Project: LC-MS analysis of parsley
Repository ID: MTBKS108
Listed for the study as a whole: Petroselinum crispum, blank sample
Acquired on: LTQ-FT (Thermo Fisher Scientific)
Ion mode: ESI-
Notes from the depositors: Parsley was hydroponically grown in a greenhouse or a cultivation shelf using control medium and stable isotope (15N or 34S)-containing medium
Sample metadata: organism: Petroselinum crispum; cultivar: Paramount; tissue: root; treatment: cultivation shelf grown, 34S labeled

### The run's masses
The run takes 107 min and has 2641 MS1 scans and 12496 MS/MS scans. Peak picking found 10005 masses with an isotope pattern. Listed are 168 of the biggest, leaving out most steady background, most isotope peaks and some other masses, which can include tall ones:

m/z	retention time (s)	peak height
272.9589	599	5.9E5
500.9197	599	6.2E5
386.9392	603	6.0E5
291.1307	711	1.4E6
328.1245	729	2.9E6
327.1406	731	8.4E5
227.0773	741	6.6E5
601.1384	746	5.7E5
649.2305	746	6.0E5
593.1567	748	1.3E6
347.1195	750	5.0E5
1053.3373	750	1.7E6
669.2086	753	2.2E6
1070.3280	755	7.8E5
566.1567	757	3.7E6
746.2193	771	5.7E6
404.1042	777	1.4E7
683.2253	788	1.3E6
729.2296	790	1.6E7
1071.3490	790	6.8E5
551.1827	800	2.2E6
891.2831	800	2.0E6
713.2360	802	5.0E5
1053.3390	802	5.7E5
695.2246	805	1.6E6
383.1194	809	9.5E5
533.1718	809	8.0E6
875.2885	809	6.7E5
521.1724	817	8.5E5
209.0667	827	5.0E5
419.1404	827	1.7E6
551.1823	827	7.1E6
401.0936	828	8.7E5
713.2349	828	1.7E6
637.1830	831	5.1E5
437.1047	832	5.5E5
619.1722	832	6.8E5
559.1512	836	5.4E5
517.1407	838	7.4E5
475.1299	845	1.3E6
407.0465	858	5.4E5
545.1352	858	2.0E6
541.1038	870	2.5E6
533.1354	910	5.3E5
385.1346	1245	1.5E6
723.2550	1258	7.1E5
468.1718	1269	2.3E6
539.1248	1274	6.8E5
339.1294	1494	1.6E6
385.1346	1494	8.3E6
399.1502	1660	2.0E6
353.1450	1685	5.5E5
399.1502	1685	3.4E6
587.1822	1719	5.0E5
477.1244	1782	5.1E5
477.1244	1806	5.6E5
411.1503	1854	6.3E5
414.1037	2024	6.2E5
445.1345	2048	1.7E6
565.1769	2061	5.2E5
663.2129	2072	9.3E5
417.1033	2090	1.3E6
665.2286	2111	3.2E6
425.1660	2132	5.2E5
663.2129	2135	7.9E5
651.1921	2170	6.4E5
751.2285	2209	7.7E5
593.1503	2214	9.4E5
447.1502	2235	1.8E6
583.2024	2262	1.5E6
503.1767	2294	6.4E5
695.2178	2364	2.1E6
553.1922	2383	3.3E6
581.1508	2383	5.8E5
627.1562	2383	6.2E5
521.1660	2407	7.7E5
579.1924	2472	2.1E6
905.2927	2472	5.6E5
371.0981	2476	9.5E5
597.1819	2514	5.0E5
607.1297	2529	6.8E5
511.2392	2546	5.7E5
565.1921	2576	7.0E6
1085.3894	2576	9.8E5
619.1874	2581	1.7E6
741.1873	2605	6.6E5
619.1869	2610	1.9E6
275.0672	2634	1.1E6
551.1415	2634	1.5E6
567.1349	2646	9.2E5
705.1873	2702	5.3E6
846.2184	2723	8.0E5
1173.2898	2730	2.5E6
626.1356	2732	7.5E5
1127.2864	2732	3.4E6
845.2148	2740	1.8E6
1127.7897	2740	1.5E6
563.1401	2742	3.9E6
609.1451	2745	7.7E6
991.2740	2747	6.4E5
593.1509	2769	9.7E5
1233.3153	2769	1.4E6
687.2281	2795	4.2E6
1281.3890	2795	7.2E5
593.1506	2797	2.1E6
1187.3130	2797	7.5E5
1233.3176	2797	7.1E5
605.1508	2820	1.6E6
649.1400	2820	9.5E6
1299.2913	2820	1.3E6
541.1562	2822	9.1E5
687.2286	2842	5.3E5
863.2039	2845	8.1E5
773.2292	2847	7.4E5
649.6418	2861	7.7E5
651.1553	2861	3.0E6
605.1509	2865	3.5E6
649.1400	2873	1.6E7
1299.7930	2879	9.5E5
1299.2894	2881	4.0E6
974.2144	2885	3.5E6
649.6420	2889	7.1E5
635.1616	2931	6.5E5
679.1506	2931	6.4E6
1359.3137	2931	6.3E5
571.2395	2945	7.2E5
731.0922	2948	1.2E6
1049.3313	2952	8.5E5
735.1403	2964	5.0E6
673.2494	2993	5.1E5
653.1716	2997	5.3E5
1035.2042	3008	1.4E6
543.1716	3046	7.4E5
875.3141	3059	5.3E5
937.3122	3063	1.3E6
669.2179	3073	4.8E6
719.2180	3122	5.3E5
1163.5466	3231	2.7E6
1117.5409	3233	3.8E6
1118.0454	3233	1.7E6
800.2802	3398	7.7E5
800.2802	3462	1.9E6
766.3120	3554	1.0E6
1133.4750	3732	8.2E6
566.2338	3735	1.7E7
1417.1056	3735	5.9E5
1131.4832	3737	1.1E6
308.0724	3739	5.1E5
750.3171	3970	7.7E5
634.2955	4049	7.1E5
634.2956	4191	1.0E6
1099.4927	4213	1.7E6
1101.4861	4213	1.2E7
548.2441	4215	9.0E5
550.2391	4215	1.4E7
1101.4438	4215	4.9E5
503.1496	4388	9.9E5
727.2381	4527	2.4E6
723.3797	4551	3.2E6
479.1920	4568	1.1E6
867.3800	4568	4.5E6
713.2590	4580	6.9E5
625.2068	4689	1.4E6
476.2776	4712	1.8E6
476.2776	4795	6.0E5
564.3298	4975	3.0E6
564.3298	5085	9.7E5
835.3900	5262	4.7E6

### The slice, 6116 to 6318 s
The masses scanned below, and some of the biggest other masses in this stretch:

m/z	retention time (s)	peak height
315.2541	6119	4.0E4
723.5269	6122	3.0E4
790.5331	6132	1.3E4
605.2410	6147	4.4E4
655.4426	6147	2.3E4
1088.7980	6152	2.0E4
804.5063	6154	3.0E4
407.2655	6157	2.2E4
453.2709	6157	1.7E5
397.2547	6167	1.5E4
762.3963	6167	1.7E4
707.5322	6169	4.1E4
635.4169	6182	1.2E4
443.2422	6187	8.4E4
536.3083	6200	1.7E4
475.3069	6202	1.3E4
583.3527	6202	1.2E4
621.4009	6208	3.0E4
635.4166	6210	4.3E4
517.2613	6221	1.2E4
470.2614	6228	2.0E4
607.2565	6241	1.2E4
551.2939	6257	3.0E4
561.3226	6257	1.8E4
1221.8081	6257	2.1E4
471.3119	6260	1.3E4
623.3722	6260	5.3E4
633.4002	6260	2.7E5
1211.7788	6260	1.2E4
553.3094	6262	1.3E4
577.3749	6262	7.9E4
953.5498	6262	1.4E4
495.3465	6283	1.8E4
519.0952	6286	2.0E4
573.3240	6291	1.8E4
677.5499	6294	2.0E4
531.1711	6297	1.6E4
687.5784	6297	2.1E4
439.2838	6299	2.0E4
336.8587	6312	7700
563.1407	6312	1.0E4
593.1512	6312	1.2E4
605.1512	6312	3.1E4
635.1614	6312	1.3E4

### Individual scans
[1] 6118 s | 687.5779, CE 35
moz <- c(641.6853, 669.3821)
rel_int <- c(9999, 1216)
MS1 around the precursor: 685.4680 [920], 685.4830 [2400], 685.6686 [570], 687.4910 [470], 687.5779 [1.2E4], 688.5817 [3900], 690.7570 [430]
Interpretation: Best ion formula, uncertain: C40H79O8-. Much of the strong signal is not assigned to this ion.

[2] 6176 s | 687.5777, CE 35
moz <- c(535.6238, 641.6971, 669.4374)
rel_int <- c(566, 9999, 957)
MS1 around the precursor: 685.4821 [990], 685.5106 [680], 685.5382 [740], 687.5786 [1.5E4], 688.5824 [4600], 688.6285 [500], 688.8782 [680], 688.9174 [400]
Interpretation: Best ion formula, uncertain: C40H79O8-. A better scan would help confirm this. Much of the strong signal is not assigned to this ion.

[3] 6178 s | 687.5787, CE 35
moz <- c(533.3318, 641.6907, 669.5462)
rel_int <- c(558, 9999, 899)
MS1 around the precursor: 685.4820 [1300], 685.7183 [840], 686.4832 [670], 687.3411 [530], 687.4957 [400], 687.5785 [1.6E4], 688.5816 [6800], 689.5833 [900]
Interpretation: Best ion formula, uncertain: C40H79O8-. A better scan would help confirm this. Much of the strong signal is not assigned to this ion.

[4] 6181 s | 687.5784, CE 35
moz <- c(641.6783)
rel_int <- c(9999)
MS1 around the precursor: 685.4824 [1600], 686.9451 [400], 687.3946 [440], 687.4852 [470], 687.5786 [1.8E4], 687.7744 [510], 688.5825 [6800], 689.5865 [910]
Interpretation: Best ion formula, uncertain: C40H79O8-. A better scan would help confirm this. Much of the strong signal is not assigned to this ion.

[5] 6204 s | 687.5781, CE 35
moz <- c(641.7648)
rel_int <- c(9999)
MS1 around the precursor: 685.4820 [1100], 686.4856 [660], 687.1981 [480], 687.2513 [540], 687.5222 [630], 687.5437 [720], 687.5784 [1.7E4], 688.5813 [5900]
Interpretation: Reads as inorganic or metal-containing ion. Confidence 0.65.

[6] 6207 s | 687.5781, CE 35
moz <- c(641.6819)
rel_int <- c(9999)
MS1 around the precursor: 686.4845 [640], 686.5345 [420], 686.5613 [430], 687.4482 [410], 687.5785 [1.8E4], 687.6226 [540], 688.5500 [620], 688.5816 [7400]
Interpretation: Reads as inorganic or metal-containing ion. Confidence 0.65.

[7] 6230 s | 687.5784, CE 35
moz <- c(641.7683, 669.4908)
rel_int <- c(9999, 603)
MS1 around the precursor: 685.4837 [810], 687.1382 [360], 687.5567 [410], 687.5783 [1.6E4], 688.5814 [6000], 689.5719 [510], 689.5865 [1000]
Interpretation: Reads as inorganic or metal-containing ion. Confidence 0.65.

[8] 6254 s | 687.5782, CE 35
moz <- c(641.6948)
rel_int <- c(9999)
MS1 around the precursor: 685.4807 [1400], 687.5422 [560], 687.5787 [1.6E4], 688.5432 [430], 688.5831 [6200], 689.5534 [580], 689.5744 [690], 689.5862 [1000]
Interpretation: Reads as inorganic or metal-containing ion. Confidence 0.65.

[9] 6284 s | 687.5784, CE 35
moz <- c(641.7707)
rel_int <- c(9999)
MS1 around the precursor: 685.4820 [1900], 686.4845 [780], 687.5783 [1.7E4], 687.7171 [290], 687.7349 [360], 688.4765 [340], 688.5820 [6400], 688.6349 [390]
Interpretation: Reads as inorganic or metal-containing ion. Confidence 0.65.

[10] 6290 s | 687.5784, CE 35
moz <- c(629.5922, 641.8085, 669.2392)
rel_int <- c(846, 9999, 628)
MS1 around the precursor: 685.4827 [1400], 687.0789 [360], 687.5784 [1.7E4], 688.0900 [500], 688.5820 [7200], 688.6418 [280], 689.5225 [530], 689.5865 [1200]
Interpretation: Reads as inorganic or metal-containing ion. Confidence 0.65.

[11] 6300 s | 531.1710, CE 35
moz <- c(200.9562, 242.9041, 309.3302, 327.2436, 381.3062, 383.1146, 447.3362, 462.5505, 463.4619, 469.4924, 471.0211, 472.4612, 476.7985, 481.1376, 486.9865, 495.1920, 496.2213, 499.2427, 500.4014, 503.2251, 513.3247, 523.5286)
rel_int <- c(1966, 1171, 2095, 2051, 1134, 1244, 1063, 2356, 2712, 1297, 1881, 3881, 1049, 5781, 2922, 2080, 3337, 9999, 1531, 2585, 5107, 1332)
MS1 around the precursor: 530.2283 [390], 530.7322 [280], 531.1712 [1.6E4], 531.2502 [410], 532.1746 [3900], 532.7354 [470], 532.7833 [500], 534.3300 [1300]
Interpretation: Best ion formula, uncertain: C23H31O14-. Much of the strong signal is not assigned to this ion.

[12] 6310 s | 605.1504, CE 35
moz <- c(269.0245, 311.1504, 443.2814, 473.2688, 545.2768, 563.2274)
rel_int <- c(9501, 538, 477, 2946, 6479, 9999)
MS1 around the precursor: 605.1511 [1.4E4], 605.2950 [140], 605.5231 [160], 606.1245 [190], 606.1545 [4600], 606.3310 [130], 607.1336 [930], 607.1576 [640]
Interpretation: The ion is C28H29O15-. A better scan would help confirm this. Much of the strong signal is not assigned to this ion.

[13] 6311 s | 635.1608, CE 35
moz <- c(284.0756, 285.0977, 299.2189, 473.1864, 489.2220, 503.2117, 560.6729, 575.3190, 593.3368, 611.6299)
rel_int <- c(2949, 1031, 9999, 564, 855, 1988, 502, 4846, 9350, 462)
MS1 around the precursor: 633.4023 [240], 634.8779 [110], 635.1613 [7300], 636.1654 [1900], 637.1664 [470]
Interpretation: Best ion formula, uncertain: C29H31O16-. Much of the strong signal is not assigned to this ion.

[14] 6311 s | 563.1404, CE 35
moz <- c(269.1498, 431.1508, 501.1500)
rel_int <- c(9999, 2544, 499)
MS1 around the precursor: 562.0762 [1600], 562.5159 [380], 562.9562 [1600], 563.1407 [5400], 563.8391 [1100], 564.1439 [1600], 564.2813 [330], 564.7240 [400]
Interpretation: The ion is C26H27O14-. A better scan would help confirm this. Much of the strong signal is not assigned to this ion.

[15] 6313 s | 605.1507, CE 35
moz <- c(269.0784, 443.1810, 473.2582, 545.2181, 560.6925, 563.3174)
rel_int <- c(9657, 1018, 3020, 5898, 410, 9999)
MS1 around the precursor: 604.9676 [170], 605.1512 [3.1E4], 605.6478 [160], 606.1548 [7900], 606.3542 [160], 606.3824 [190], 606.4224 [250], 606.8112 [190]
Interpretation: Best ion formula, uncertain: C28H29O15-. A better scan would help confirm this. Much of the strong signal is not assigned to this ion.

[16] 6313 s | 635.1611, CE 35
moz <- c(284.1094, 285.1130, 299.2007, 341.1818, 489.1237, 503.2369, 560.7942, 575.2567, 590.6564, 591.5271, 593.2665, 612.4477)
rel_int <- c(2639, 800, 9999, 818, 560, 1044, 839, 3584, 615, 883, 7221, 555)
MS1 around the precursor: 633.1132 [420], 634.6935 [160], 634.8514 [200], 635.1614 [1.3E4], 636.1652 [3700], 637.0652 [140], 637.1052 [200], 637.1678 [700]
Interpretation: Best ion formula, uncertain: C29H31O16-.

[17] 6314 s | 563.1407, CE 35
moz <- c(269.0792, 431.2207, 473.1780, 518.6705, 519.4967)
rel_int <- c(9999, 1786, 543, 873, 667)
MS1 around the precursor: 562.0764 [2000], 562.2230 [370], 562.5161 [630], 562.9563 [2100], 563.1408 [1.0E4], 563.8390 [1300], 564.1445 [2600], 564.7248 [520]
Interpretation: The ion is C26H27O14-. A better scan would help confirm this. Much of the strong signal is not assigned to this ion.

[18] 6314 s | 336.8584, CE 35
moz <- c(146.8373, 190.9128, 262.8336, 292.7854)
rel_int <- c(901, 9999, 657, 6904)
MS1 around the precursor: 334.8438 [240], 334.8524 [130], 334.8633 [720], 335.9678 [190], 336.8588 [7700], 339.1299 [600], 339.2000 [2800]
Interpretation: Reads as inorganic or metal-containing ion. Confidence 0.65.

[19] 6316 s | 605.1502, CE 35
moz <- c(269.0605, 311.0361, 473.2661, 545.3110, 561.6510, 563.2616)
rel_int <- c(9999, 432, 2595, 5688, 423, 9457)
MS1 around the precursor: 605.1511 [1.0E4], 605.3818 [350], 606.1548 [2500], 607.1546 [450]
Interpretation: Best ion formula, uncertain: C28H29O15-. Much of the strong signal is not assigned to this ion.

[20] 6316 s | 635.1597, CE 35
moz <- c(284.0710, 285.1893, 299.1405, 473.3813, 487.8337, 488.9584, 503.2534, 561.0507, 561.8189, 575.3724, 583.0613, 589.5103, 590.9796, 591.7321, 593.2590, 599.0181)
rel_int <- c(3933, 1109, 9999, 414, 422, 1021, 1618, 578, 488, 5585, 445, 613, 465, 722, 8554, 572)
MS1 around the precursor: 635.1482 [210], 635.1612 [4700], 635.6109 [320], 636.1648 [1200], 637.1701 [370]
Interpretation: Best ion formula, uncertain: C29H31O16-. A better scan would help confirm this. Much of the strong signal is not assigned to this ion.

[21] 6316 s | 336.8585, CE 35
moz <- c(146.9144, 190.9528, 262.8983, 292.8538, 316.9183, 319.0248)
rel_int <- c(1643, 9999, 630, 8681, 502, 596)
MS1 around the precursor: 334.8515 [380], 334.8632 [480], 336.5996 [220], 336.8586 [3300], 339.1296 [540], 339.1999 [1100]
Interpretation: Reads as inorganic or metal-containing ion. Confidence 0.65.

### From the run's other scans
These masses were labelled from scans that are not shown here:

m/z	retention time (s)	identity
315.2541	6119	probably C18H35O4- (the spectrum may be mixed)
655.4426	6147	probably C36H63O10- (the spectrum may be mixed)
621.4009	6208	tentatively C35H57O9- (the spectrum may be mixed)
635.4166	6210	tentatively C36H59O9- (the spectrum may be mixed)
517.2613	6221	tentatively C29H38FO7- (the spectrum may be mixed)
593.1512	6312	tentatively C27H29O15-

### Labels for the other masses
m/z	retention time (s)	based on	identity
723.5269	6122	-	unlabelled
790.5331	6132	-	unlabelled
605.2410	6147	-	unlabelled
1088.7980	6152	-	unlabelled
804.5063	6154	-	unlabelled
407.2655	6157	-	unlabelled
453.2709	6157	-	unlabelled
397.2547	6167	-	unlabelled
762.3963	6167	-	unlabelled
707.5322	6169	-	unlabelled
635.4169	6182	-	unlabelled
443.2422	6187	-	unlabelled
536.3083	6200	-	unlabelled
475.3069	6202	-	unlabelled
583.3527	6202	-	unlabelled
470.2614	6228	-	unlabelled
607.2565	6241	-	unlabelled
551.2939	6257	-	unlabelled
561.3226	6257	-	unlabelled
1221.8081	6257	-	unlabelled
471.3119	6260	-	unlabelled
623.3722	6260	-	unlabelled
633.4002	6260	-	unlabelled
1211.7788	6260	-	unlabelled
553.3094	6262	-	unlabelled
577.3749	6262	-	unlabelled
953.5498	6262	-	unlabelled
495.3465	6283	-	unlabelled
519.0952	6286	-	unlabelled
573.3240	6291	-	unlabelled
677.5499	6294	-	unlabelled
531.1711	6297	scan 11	tentatively C23H31O14- (the spectrum may be mixed)
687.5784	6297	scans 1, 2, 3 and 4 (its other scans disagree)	tentatively C40H79O8- (the spectrum may be mixed)
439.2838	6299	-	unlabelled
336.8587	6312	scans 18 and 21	probably an inorganic or metal-containing ion
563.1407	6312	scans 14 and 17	probably C26H27O14- (the spectrum may be mixed)
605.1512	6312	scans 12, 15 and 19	probably C28H29O15- (the spectrum may be mixed)
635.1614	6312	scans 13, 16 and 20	tentatively C29H31O16- (the spectrum may be mixed)